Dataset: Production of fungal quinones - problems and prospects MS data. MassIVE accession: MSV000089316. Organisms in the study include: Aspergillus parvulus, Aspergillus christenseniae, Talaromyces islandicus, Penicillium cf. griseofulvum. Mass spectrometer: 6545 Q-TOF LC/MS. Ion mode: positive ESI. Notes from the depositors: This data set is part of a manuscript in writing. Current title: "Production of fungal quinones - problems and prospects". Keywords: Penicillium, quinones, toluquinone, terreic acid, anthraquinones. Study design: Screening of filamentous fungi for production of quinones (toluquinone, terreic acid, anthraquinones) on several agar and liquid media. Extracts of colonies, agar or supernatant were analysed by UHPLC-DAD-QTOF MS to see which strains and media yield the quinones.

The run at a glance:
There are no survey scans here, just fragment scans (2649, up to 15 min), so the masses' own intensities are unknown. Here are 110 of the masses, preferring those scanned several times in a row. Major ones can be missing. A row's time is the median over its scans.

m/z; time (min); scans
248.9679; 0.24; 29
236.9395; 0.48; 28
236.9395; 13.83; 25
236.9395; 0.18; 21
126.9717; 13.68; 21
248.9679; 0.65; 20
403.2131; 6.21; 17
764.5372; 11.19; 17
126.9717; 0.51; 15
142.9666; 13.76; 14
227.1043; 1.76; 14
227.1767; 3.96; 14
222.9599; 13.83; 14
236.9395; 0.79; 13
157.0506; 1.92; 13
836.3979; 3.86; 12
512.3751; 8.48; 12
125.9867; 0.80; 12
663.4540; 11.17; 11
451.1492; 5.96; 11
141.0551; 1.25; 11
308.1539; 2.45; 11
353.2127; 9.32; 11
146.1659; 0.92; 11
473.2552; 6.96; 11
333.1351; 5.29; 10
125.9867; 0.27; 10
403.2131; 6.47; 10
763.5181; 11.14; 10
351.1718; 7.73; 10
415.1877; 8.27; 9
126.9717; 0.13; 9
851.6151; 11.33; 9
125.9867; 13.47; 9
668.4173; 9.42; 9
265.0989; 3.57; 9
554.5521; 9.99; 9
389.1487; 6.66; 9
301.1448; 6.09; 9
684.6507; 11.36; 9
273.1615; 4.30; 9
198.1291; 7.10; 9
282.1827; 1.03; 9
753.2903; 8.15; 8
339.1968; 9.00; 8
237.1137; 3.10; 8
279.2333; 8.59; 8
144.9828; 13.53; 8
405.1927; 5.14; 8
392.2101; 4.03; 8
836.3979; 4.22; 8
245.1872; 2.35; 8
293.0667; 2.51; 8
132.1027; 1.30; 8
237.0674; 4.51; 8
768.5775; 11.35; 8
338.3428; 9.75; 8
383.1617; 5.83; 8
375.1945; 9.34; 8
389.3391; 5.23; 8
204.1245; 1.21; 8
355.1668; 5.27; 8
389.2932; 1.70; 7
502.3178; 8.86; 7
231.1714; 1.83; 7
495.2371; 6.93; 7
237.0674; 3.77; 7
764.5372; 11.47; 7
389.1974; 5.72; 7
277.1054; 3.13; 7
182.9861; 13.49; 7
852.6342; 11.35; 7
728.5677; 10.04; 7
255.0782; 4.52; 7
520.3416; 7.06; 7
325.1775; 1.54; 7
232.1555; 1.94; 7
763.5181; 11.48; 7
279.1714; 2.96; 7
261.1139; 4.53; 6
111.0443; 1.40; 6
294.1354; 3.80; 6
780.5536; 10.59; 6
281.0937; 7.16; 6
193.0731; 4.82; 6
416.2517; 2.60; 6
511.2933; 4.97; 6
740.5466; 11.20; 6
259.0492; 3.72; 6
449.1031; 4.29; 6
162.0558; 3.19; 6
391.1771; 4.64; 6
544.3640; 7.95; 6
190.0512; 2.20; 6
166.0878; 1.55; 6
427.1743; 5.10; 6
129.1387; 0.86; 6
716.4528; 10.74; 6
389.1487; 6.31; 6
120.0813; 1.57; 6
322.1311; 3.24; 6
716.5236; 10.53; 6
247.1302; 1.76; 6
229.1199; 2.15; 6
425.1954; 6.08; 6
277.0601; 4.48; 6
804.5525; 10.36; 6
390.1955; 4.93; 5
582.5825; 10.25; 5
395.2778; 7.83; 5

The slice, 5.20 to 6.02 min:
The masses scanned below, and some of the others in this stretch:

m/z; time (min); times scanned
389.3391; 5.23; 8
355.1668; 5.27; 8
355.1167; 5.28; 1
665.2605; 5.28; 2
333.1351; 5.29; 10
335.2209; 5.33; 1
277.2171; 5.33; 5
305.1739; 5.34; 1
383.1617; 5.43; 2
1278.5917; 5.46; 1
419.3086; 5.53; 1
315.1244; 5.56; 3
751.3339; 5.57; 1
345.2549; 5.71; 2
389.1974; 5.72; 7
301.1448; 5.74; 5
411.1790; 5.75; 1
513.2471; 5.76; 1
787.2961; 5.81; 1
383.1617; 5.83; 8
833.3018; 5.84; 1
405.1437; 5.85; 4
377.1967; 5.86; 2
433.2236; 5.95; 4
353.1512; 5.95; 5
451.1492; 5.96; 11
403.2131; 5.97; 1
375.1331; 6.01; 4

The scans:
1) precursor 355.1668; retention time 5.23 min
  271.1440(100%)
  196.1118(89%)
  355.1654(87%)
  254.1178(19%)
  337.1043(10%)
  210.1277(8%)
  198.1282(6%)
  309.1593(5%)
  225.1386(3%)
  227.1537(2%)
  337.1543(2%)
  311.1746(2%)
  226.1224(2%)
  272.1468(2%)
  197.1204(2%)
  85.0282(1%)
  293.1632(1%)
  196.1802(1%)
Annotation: Ion C20H23N2O4+, likely [M+H]+ of C20H22N2O4; structure open. Estimated probability 0.98.
Assigned peaks:
  196.1118 C14H14N+ loss of C6H9NO4
  198.1282 C14H16N+ loss of C6H7NO4
  210.1277 C15H16N+ loss of C5H7NO4
  254.1178 C16H16NO2+ loss of C4H7NO2
  271.1440 C16H19N2O2+ loss of C4H4O2
  309.1593 C19H21N2O2+ loss of CH2O2
  355.1654 C20H23N2O4+ (precursor)

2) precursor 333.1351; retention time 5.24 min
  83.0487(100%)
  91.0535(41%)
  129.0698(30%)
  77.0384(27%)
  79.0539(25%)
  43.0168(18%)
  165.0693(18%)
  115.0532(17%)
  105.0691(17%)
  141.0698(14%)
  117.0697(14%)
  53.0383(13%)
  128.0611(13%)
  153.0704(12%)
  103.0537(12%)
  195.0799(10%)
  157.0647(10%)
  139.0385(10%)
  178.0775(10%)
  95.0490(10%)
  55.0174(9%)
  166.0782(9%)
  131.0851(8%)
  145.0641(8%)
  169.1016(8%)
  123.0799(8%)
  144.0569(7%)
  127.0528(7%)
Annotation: Composition C18H21O6+; not identified further. Estimated probability 0.98.
Assigned peaks:
  43.0168 C2H3O+
  53.0383 C4H5+
  55.0174 C3H3O+
  77.0384 C6H5+
  79.0539 C6H7+
  83.0487 C5H7O+
  91.0535 C7H7+
  95.0490 C6H7O+
  103.0537 C8H7+
  105.0691 C8H9+
  115.0532 C9H7+
  117.0697 C9H9+
  123.0799 C8H11O+
  127.0528 C10H7+
  128.0611 C10H8+•
  129.0698 C10H9+
  131.0851 C10H11+
  139.0385 C7H7O3+ loss of C11H14O3
  141.0698 C11H9+ loss of C7H12O6
  145.0641 C10H9O+ loss of C8H12O5
  153.0704 C12H9+ loss of C6H12O6
  157.0647 C11H9O+ loss of C7H12O5
  165.0693 C13H9+ loss of C5H12O6
  169.1016 C13H13+ loss of C5H8O6
  195.0799 C14H11O+ loss of C4H10O5

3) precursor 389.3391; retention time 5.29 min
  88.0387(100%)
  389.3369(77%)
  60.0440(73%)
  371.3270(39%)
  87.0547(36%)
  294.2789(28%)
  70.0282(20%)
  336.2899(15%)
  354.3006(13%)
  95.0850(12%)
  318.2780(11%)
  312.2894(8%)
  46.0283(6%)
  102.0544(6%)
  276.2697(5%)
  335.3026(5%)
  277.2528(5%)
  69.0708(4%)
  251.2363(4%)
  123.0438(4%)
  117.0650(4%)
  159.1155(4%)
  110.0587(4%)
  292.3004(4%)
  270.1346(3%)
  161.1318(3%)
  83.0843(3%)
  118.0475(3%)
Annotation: Ion C21H45N2O4+, likely [M+H]+ of C21H44N2O4; structure open. Estimated probability 0.82.
Assigned peaks:
  46.0283 CH4NO+
  60.0440 C2H6NO+
  69.0708 C5H9+
  70.0282 C3H4NO+
  87.0547 C3H7N2O+
  88.0387 C3H6NO2+
  95.0850 C7H11+
  102.0544 C4H8NO2+
  117.0650 C4H9N2O2+
  123.0438 C7H7O2+
  159.1155 C12H15+
  276.2697 C19H34N+
  277.2528 C19H33O+
  294.2789 C19H36NO+
  312.2894 C19H38NO2+ loss of C2H7NO2
  318.2780 C21H36NO+
  335.3026 C21H39N2O+ loss of 3 H2O
  336.2899 C21H38NO2+ loss of 2 H2O + NH3
  354.3006 C21H40NO3+ loss of H2O + NH3
  371.3270 C21H43N2O3+ loss of H2O
  389.3369 C21H45N2O4+ (precursor)

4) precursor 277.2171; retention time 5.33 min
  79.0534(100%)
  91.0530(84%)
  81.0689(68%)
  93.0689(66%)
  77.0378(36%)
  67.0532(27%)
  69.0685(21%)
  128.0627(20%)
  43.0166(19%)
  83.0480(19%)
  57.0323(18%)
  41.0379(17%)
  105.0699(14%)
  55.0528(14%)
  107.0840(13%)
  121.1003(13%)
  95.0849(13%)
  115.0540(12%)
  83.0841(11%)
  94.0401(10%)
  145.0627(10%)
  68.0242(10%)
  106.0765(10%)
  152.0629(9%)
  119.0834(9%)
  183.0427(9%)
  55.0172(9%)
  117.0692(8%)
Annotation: Composition C18H29O2+; not identified further. Estimated probability 1.00.
Assigned peaks:
  41.0379 C3H5+
  55.0172 C3H3O+
  57.0323 C3H5O+
  67.0532 C5H7+
  77.0378 C6H5+
  79.0534 C6H7+ loss of C12H22O2
  81.0689 C6H9+ loss of C12H20O2
  83.0480 C5H7O+ loss of C13H22O
  91.0530 C7H7+ loss of C11H22O2
  93.0689 C7H9+ loss of C11H20O2
  94.0401 C6H6O+•
  95.0849 C7H11+ loss of C11H18O2
  105.0699 C8H9+ loss of C10H20O2
  115.0540 C9H7+
  117.0692 C9H9+ loss of C9H20O2
  121.1003 C9H13+ loss of C9H16O2
  128.0627 C10H8+•

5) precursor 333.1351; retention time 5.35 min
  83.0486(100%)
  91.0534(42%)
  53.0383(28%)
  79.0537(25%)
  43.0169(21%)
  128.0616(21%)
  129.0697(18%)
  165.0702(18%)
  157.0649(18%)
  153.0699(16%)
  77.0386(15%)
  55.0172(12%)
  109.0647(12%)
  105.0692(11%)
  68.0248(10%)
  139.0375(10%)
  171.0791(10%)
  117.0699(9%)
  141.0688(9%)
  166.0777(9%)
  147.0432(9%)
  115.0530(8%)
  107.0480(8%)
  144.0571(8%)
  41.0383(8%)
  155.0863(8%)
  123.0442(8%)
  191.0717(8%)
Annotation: Composition C18H21O6+; not identified further. Estimated probability 0.98.
Assigned peaks:
  41.0383 C3H5+
  43.0169 C2H3O+
  53.0383 C4H5+
  55.0172 C3H3O+
  77.0386 C6H5+
  79.0537 C6H7+
  83.0486 C5H7O+
  91.0534 C7H7+
  105.0692 C8H9+
  107.0480 C7H7O+
  109.0647 C7H9O+
  115.0530 C9H7+
  117.0699 C9H9+
  123.0442 C7H7O2+
  128.0616 C10H8+•
  129.0697 C10H9+
  139.0375 C7H7O3+ loss of C11H14O3
  141.0688 C11H9+ loss of C7H12O6
  147.0432 C9H7O2+ loss of C9H14O4
  153.0699 C12H9+ loss of C6H12O6
  157.0649 C11H9O+ loss of C7H12O5
  165.0702 C13H9+ loss of C5H12O6
  171.0791 C12H11O+ loss of C6H10O5

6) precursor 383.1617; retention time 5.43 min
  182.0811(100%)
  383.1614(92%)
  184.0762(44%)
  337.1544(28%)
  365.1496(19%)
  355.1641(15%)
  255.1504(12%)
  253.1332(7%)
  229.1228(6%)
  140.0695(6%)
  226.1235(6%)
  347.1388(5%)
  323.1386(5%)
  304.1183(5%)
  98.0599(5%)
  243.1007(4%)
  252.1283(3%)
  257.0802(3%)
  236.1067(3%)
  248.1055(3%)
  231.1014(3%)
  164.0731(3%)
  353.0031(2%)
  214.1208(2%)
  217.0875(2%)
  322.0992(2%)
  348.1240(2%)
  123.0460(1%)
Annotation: Formula C21H22N2O5 ([M+H]+), rings plus double bonds: 12. No structure assigned.
Assigned peaks:
  98.0599 C5H8NO+
  140.0695 C7H10NO2+
  182.0811 C9H12NO3+
  184.0762 C12H10NO+ loss of C9H13NO4
  226.1235 C15H16NO+ loss of C6H7NO4
  229.1228 C15H17O2+ loss of C6H6N2O3
  243.1007 C15H15O3+ loss of C6H8N2O2
  253.1332 C16H17N2O+ loss of C5H6O4
  304.1183 C16H18NO5+ loss of C5H5N
  323.1386 C19H19N2O3+ loss of C2H4O2
  337.1544 C20H21N2O3+ loss of CH2O2
  347.1388 C21H19N2O3+ loss of 2 H2O
  355.1641 C20H23N2O4+ loss of CO
  365.1496 C21H21N2O4+ loss of H2O
  383.1614 C21H23N2O5+ (precursor)

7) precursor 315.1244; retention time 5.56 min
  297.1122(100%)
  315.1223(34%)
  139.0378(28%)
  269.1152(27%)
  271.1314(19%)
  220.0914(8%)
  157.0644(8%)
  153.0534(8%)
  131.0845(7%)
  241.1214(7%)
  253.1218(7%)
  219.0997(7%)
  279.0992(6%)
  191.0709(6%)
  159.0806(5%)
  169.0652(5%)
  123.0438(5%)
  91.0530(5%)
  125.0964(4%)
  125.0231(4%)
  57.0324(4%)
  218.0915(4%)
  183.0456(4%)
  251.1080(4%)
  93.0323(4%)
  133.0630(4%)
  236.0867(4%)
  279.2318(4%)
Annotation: Ion C18H19O5+, likely [M+H]+ of C18H18O5; structure open. Estimated probability 0.91.
Assigned peaks:
  57.0324 C3H5O+
  91.0530 C7H7+
  123.0438 C7H7O2+ loss of C11H12O3
  125.0231 C6H5O3+ loss of C12H14O2
  125.0964 C8H13O+ loss of C10H6O4
  131.0845 C10H11+ loss of C8H8O5
  139.0378 C7H7O3+ loss of C11H12O2
  153.0534 C8H9O3+ loss of C10H10O2
  157.0644 C11H9O+ loss of C7H10O4
  159.0806 C11H11O+ loss of C7H8O4
  169.0652 C12H9O+ loss of C6H10O4
  191.0709 C11H11O3+ loss of C7H8O2
  219.0997 C13H15O3+ loss of C5H4O2
  241.1214 C16H17O2+ loss of C2H2O3
  253.1218 C17H17O2+ loss of CH2O3
  269.1152 C17H17O3+ loss of CH2O2
  271.1314 C17H19O3+ loss of CO2
  279.0992 C18H15O3+ loss of 2 H2O
  297.1122 C18H17O4+ loss of H2O
  315.1223 C18H19O5+ (precursor)

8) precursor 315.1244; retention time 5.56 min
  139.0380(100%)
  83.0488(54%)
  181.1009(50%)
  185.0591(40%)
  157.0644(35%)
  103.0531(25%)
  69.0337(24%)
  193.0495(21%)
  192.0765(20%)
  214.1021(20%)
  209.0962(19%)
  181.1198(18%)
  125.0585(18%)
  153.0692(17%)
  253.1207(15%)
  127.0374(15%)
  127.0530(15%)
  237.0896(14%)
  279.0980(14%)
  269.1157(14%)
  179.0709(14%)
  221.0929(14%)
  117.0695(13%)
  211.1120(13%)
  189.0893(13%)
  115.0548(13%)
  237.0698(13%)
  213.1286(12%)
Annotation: Ion C18H19O5+, likely [M+H]+ of C18H18O5; structure open. Estimated probability 0.92.
Assigned peaks:
  69.0337 C4H5O+
  83.0488 C5H7O+
  103.0531 C8H7+
  115.0548 C9H7+
  117.0695 C9H9+ loss of C9H10O5
  125.0585 C7H9O2+ loss of C11H10O3
  127.0530 C10H7+ loss of C8H12O5
  139.0380 C7H7O3+ loss of C11H12O2
  153.0692 C12H9+ loss of C6H10O5
  157.0644 C11H9O+ loss of C7H10O4
  179.0709 C10H11O3+ loss of C8H8O2
  181.1009 C14H13+ loss of C4H6O5
  185.0591 C12H9O2+ loss of C6H10O3
  189.0893 C12H13O2+ loss of C6H6O3
  192.0765 C11H12O3+•
  193.0495 C10H9O4+ loss of C8H10O
  209.0962 C15H13O+ loss of C3H6O4
  211.1120 C15H15O+ loss of C3H4O4
  237.0896 C16H13O2+ loss of C2H6O3
  253.1207 C17H17O2+ loss of CH2O3
  269.1157 C17H17O3+ loss of CH2O2
Chance of each structure for C18H18O5 [M+H]+:
  0.06 COc1cc(=O)oc(C=CC=CC=CC=CC=CC(=O)O)c1C (in silico)
  0.04 COc1cc(C=CC=CC=CC=CC=CC(=O)O)oc(=O)c1C (in silico)
  0.90 other

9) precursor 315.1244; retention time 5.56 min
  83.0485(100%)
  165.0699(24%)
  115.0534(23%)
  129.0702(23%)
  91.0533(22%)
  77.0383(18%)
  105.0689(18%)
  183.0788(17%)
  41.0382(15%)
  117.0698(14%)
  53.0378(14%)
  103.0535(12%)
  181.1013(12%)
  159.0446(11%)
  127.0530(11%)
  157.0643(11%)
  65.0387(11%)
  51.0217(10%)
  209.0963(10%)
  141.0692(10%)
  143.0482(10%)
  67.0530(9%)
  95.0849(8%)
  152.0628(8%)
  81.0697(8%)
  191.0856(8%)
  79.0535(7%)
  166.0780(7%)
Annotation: Ion C18H19O5+, likely [M+H]+ of C18H18O5; structure open. Estimated probability 0.96.
Assigned peaks:
  41.0382 C3H5+
  51.0217 C4H3+
  53.0378 C4H5+
  65.0387 C5H5+
  67.0530 C5H7+
  77.0383 C6H5+
  79.0535 C6H7+
  81.0697 C6H9+
  83.0485 C5H7O+
  91.0533 C7H7+
  95.0849 C7H11+
  103.0535 C8H7+
  105.0689 C8H9+
  115.0534 C9H7+
  117.0698 C9H9+ loss of C9H10O5
  127.0530 C10H7+ loss of C8H12O5
  129.0702 C10H9+ loss of C8H10O5
  141.0692 C11H9+ loss of C7H10O5
  143.0482 C10H7O+ loss of C8H12O4
  157.0643 C11H9O+ loss of C7H10O4
  159.0446 C10H7O2+ loss of C8H12O3
  165.0699 C13H9+ loss of C5H10O5
  181.1013 C14H13+ loss of C4H6O5
  183.0788 C13H11O+ loss of C5H8O4
  191.0856 C15H11+ loss of C3H8O5
  209.0963 C15H13O+ loss of C3H6O4

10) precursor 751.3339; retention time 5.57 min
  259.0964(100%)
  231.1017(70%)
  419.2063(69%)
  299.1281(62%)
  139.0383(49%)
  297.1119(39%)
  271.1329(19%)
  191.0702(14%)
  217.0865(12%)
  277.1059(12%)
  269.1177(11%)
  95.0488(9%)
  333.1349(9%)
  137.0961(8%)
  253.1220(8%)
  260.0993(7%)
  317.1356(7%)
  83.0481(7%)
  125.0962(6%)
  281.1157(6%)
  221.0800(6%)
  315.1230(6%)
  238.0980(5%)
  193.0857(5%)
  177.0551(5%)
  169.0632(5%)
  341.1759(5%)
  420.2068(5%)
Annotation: Low-mass fragments fit 137.0961 C9H13O+, 125.0962 C8H13O+.

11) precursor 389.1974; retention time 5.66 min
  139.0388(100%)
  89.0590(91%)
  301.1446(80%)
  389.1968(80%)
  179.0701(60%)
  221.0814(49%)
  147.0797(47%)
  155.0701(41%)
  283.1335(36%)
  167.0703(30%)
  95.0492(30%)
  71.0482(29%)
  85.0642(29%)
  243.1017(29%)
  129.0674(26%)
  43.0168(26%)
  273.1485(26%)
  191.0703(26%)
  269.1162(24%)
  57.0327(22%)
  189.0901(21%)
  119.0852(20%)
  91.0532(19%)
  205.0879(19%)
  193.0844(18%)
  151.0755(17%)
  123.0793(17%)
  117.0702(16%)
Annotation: Tentative: 7-desmethylcitreoviridin (C22H28O6, [M+H]+), C(C=CC=CC1(C)OC(C)C(C)(O)C1O)=CC=Cc1oc(=O)cc(OC)c1C, or a close isomer. (Organoheterocyclic compounds > Pyrans).
Assigned peaks:
  43.0168 C2H3O+
  71.0482 C4H7O+
  91.0532 C7H7+
  95.0492 C6H7O+
  117.0702 C9H9+
  119.0852 C9H11+
  123.0793 C8H11O+
  139.0388 C7H7O3+
  147.0797 C10H11O+
  151.0755 C9H11O2+
  155.0701 C8H11O3+
  167.0703 C9H11O3+
  179.0701 C10H11O3+
  189.0901 C12H13O2+
  191.0703 C11H11O3+ loss of C11H18O3
  193.0844 C11H13O3+ loss of C11H16O3
  221.0814 C12H13O4+ loss of C10H16O2
  243.1017 C15H15O3+ loss of C7H14O3
  273.1485 C17H21O3+ loss of C5H8O3
  283.1335 C18H19O3+ loss of C4H10O3
  301.1446 C18H21O4+ loss of C4H8O2
  389.1968 C22H29O6+ (precursor)

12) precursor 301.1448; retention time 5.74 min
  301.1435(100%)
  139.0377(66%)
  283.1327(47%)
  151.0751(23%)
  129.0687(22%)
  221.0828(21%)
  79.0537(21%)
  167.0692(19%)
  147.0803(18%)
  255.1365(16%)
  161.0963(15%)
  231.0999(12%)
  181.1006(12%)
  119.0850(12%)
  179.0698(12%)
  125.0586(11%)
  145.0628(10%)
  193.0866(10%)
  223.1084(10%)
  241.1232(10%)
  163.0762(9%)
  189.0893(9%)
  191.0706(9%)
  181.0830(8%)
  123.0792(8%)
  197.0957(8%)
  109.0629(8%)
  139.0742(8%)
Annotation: Composition C18H21O4+; not identified further. May be an in-source fragment. Estimated probability 0.98.
Assigned peaks:
  79.0537 C6H7+
  119.0850 C9H11+ loss of C9H10O4
  123.0792 C8H11O+ loss of C10H10O3
  125.0586 C7H9O2+ loss of C11H12O2
  129.0687 C10H9+ loss of C8H12O4
  139.0377 C7H7O3+ loss of C11H14O
  139.0742 C8H11O2+ loss of C10H10O2
  147.0803 C10H11O+ loss of C8H10O3
  151.0751 C9H11O2+ loss of C9H10O2
  161.0963 C11H13O+ loss of C7H8O3
  167.0692 C9H11O3+ loss of C9H10O
  179.0698 C10H11O3+ loss of C8H10O
  181.1006 C14H13+ loss of C4H8O4
  189.0893 C12H13O2+ loss of C6H8O2
  191.0706 C11H11O3+ loss of C7H10O
  193.0866 C11H13O3+ loss of C7H8O
  197.0957 C14H13O+ loss of C4H8O3
  231.0999 C14H15O3+ loss of C4H6O
  241.1232 C16H17O2+ loss of C2H4O2
  255.1365 C17H19O2+ loss of CH2O2
  283.1327 C18H19O3+ loss of H2O
  301.1435 C18H21O4+ (precursor)

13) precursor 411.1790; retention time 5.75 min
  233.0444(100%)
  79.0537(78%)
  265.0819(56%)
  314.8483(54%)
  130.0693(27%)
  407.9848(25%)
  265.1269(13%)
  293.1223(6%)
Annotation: Appears at about the same time as scan 11, and together they fit one molecule, C22H28O6, as [M+H]+ there and [M+Na]+ here. [M+Na]+ of C22H28O6, probably 7-desmethylcitreoviridin, COc1cc(=O)oc(C=CC=CC=CC=CC2(C)OC(C)C(C)(O)C2O)c1C. Another ion of the same compound would help confirm this. Estimated probability 0.75.
Assigned peaks:
  79.0537 C6H7+
  233.0444 C12H9O5+ loss of C10H19NaO
  265.0819 C15H14NaO3+ loss of C7H14O3

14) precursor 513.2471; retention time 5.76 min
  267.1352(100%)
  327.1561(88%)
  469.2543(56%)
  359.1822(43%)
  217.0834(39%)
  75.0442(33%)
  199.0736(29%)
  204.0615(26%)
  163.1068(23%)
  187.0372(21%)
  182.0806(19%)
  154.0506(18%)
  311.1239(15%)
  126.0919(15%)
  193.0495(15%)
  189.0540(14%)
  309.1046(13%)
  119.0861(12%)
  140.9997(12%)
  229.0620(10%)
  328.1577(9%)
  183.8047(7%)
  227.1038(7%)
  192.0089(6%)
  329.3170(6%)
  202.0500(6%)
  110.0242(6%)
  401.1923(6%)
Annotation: Neutral losses: CO2 to 469.2543. Low-mass fragments fit 163.1068 C6H15N2O3+, 126.0919 C7H12NO+, 119.0861 C9H11+, 110.0242 C5H4NO2+, 75.0442 C3H7O2+.

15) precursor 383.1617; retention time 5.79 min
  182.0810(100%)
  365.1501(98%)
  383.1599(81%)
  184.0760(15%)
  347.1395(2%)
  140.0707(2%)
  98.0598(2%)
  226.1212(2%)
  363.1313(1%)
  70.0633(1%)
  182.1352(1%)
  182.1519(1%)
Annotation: Ion C21H23N2O5+, likely [M+H]+ of C21H22N2O5; structure open. Estimated probability 0.86.
Assigned peaks:
  182.0810 C9H12NO3+
  184.0760 C12H10NO+ loss of C9H13NO4
  365.1501 C21H21N2O4+ loss of H2O
  383.1599 C21H23N2O5+ (precursor)
Chance of each structure for C21H22N2O5 [M+H]+:
  0.50 3-hydroxysperadine A, CC(O)=C1C(=O)C2C3C(Cc4cccc5c4C3(O)C(=O)N5C)C(C)(C)N2C1=O
  0.50 other

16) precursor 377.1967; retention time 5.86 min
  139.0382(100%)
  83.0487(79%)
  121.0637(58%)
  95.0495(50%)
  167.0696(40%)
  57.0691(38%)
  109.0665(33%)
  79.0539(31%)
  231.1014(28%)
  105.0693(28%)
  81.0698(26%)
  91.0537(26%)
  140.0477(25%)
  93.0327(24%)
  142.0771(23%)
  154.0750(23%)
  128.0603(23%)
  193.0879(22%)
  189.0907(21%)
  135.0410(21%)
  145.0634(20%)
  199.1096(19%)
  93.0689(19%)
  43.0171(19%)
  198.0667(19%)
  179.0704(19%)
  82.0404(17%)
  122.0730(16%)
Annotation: Ion C21H29O6+, likely [M+H]+ of C21H28O6; structure open. Estimated probability 0.77.
Assigned peaks:
  43.0171 C2H3O+
  57.0691 C4H9+
  79.0539 C6H7+
  81.0698 C6H9+
  83.0487 C5H7O+
  91.0537 C7H7+
  93.0327 C6H5O+
  93.0689 C7H9+
  95.0495 C6H7O+
  105.0693 C8H9+
  121.0637 C8H9O+
  122.0730 C8H10O+•
  139.0382 C7H7O3+
  142.0771 C11H10+•
  145.0634 C10H9O+
  167.0696 C9H11O3+
  179.0704 C10H11O3+ loss of C11H18O3
  189.0907 C12H13O2+ loss of C9H16O4
  198.0667 C13H10O2+•
  231.1014 C14H15O3+ loss of C7H14O3

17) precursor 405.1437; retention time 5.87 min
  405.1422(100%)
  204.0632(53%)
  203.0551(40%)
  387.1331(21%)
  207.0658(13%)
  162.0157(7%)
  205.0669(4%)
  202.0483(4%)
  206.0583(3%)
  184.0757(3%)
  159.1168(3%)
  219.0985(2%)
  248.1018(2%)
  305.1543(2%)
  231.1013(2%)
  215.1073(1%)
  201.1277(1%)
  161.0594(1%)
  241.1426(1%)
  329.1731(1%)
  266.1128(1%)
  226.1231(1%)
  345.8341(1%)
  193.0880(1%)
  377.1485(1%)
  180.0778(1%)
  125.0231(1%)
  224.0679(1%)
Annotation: Appears at about the same time as scan 15, and the two masses fit one molecule, C21H22N2O5, as [M+H]+ there and [M+Na]+ here. The ion is then C21H22N2NaO5+.
Assigned peaks:
  159.1168 C12H15+
  162.0157 C6H5NNaO3+
  184.0757 C12H10NO+
  203.0551 C9H10NNaO3+•
  204.0632 C9H11NNaO3+
  207.0658 C11H11O4+ loss of C10H11N2NaO
  219.0985 C11H16NaO3+ loss of C10H6N2O2
  387.1331 C21H20N2NaO4+ loss of H2O
  405.1422 C21H22N2NaO5+ (precursor)

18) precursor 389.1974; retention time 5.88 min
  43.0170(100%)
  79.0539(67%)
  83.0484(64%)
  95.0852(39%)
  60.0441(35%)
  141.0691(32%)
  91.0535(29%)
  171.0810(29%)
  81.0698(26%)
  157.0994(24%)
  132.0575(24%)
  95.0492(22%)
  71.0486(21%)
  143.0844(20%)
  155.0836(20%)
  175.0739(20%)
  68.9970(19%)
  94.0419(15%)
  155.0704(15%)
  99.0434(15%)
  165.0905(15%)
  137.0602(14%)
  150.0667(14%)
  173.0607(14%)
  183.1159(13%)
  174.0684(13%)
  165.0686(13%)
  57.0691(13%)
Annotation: Elutes with scan 13, and the two masses fit one molecule, C22H28O6, as [M+Na]+ there and [M+H]+ here. Tentatively 7-desmethylcitreoviridin, COc1cc(=O)oc(C=CC=CC=CC=CC2(C)OC(C)C(C)(O)C2O)c1C (C22H28O6, [M+H]+). Estimated probability 0.55.
Assigned peaks:
  43.0170 C2H3O+
  57.0691 C4H9+
  68.9970 C3HO2+
  71.0486 C4H7O+
  79.0539 C6H7+
  81.0698 C6H9+
  83.0484 C5H7O+
  91.0535 C7H7+
  94.0419 C6H6O+•
  95.0492 C6H7O+
  95.0852 C7H11+
  99.0434 C5H7O2+
  132.0575 C9H8O+•
  137.0602 C8H9O2+
  141.0691 C11H9+
  143.0844 C11H11+
  150.0667 C9H10O2+•
  155.0704 C8H11O3+
  165.0686 C13H9+
  165.0905 C10H13O2+
  171.0810 C12H11O+
  175.0739 C11H11O2+
  183.1159 C14H15+
Chance of each structure for C22H28O6 [M+H]+:
  0.55 7-desmethylcitreoviridin, COc1cc(=O)oc(C=CC=CC=CC=CC2(C)OC(C)C(C)(O)C2O)c1C
  0.45 other

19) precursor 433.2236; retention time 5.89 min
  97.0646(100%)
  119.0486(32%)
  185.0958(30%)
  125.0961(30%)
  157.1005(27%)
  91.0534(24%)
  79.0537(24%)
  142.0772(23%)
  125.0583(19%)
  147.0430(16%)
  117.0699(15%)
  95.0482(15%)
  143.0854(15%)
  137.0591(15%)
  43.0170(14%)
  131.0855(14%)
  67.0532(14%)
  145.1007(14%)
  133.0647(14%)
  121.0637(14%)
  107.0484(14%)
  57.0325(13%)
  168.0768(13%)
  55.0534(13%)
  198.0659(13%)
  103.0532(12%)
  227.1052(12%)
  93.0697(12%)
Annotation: Best ion formula, uncertain: C24H33O7+. Estimated probability 0.84.
Assigned peaks:
  43.0170 C2H3O+
  55.0534 C4H7+
  57.0325 C3H5O+
  67.0532 C5H7+
  79.0537 C6H7+
  91.0534 C7H7+
  93.0697 C7H9+
  95.0482 C6H7O+
  97.0646 C6H9O+
  103.0532 C8H7+
  107.0484 C7H7O+
  117.0699 C9H9+
  119.0486 C8H7O+
  121.0637 C8H9O+
  125.0583 C7H9O2+
  125.0961 C8H13O+
  131.0855 C10H11+
  133.0647 C9H9O+
  137.0591 C8H9O2+
  142.0772 C11H10+•
  143.0854 C11H11+
  145.1007 C11H13+
  147.0430 C9H7O2+
  157.1005 C12H13+
  168.0768 C9H12O3+•
  185.0958 C13H13O+
  198.0659 C13H10O2+•
  227.1052 C15H15O2+
Chance of each structure for C24H32O7 [M+H]+:
  0.46 Etiproston, O=C(O)CCCC=CCC1C(O)CC(O)C1C=CC1(COc2ccccc2)OCCO1
  0.54 other

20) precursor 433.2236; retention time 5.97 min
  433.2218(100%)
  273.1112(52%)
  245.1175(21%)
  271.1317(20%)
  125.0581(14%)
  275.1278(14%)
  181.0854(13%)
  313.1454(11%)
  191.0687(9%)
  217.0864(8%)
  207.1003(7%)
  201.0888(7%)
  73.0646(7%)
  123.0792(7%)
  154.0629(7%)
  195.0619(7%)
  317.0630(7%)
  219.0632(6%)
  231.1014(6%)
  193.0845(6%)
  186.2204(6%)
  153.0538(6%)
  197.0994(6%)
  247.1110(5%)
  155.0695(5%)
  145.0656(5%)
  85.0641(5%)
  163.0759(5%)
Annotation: Best ion formula, uncertain: C24H33O7+. A better scan would help confirm this. Estimated probability 0.83.
Assigned peaks:
  73.0646 C4H9O+
  85.0641 C5H9O+
  123.0792 C8H11O+
  153.0538 C8H9O3+
  154.0629 C8H10O3+•
  155.0695 C8H11O3+
  163.0759 C10H11O2+
  181.0854 C10H13O3+
  191.0687 C11H11O3+
  193.0845 C11H13O3+
  207.1003 C12H15O3+
  217.0864 C13H13O3+
  219.0632 C12H11O4+
  231.1014 C14H15O3+
  245.1175 C15H17O3+ loss of C9H16O4
  271.1317 C17H19O3+ loss of C7H14O4
  273.1112 C16H17O4+ loss of C8H16O3
  275.1278 C16H19O4+ loss of C8H14O3
  433.2218 C24H33O7+ (precursor)
Chance of each structure for C24H32O7 [M+H]+:
  0.18 Etiproston, O=C(O)CCCC=CCC1C(O)CC(O)C1C=CC1(COc2ccccc2)OCCO1
  0.82 other

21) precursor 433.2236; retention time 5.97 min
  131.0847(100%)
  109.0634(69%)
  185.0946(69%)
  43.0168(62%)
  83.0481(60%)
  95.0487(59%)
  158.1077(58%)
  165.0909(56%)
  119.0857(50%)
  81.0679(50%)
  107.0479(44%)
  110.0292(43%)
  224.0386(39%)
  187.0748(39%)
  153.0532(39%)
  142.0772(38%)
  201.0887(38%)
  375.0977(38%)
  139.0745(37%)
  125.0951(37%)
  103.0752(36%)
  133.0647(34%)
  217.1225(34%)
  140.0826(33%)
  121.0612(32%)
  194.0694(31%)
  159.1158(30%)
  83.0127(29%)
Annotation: Best ion formula, uncertain: C24H33O7+. Estimated probability 0.84.
Assigned peaks:
  43.0168 C2H3O+
  83.0127 C4H3O2+
  83.0481 C5H7O+
  95.0487 C6H7O+
  103.0752 C5H11O2+
  107.0479 C7H7O+
  109.0634 C7H9O+
  119.0857 C9H11+
  125.0951 C8H13O+
  131.0847 C10H11+
  133.0647 C9H9O+
  139.0745 C8H11O2+
  142.0772 C11H10+•
  153.0532 C8H9O3+
  158.1077 C12H14+•
  159.1158 C12H15+
  165.0909 C10H13O2+
  185.0946 C13H13O+
  187.0748 C12H11O2+
  217.1225 C14H17O2+
Chance of each structure for C24H32O7 [M+H]+:
  0.25 Etiproston, O=C(O)CCCC=CCC1C(O)CC(O)C1C=CC1(COc2ccccc2)OCCO1
  0.75 other

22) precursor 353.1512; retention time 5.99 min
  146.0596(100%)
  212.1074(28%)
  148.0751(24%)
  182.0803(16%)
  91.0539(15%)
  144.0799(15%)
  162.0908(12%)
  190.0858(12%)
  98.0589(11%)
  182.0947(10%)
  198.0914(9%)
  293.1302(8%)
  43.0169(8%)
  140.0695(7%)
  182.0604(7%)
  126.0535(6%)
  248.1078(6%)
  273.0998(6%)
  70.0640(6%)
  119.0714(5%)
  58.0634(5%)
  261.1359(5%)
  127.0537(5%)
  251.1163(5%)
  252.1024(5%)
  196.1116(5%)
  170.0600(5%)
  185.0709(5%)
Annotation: Ion C20H21N2O4+, likely [M+H]+ of C20H20N2O4; structure open. Estimated probability 0.91.
Assigned peaks:
  43.0169 C2H3O+
  70.0640 C4H8N+
  91.0539 C7H7+
  98.0589 C5H8NO+
  126.0535 C6H8NO2+
  127.0537 C10H7+
  140.0695 C7H10NO2+
  144.0799 C10H10N+
  146.0596 C9H8NO+
  148.0751 C9H10NO+
  162.0908 C10H12NO+ loss of C10H9NO3
  170.0600 C11H8NO+ loss of C9H13NO3
  182.0604 C12H8NO+ loss of C8H13NO3
  182.0803 C9H12NO3+ loss of C11H9NO
  182.0947 C13H12N+ loss of C7H9NO4
  185.0709 C11H9N2O+ loss of C9H12O3
  190.0858 C11H12NO2+ loss of C9H9NO2
  196.1116 C14H14N+ loss of C6H7NO4
  198.0914 C13H12NO+ loss of C7H9NO3
  212.1074 C14H14NO+ loss of C6H7NO3
  248.1078 C17H14NO+ loss of C3H7NO3
  251.1163 C16H15N2O+ loss of C4H6O3
  252.1024 C16H14NO2+ loss of C4H7NO2
  273.0998 C18H13N2O+

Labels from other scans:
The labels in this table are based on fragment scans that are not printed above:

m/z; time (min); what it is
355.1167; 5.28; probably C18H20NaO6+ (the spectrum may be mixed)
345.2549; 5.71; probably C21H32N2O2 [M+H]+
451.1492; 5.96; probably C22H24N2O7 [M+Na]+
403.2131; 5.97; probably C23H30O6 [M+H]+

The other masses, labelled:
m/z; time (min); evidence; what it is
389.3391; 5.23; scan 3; probably C21H44N2O4 [M+H]+
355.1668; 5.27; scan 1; probably C20H22N2O4 [M+H]+
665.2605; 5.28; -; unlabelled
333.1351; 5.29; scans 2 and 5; C18H21O6+
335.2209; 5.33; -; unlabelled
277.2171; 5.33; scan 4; C18H29O2+
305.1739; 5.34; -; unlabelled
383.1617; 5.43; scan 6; probably C21H22N2O5 [M+H]+
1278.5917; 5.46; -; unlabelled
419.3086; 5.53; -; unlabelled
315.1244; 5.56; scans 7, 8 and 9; probably C18H18O5 [M+H]+
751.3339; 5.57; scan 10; unlabelled
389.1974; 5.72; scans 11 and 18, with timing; probably [M+H]+ of the molecule that gives 411.1790 (likely 7-desmethylcitreoviridin)
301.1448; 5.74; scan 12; C18H21O4+
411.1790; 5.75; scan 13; likely 7-desmethylcitreoviridin, C22H28O6 [M+Na]+
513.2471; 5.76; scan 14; unlabelled
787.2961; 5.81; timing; probably [2M+Na]+ of the molecule that gives 383.1617 (C21H22N2O5)
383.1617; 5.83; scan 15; probably C21H22N2O5 [M+H]+
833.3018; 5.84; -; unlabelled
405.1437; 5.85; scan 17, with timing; probably [M+Na]+ of the molecule that gives 383.1617 (C21H22N2O5)
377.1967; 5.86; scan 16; probably C21H28O6 [M+H]+
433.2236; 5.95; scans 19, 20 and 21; tentatively C24H33O7+
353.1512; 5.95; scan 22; probably C20H20N2O4 [M+H]+
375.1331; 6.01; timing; probably [M+Na]+ of the molecule that gives 353.1512 (C20H20N2O4)

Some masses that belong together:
- At 5.75 min, 2 masses probably come from one molecule, likely 7-desmethylcitreoviridin (C22H28O6): 411.1790 [M+Na]+ and 389.1974 [M+H]+.
- At 5.83 min, 3 masses probably come from one molecule, C21H22N2O5: 383.1617 [M+H]+, 405.1437 [M+Na]+ and 787.2961 [2M+Na]+.
- At 5.95 min, 2 masses probably come from one molecule, C20H20N2O4: 353.1512 [M+H]+ and 375.1331 [M+Na]+.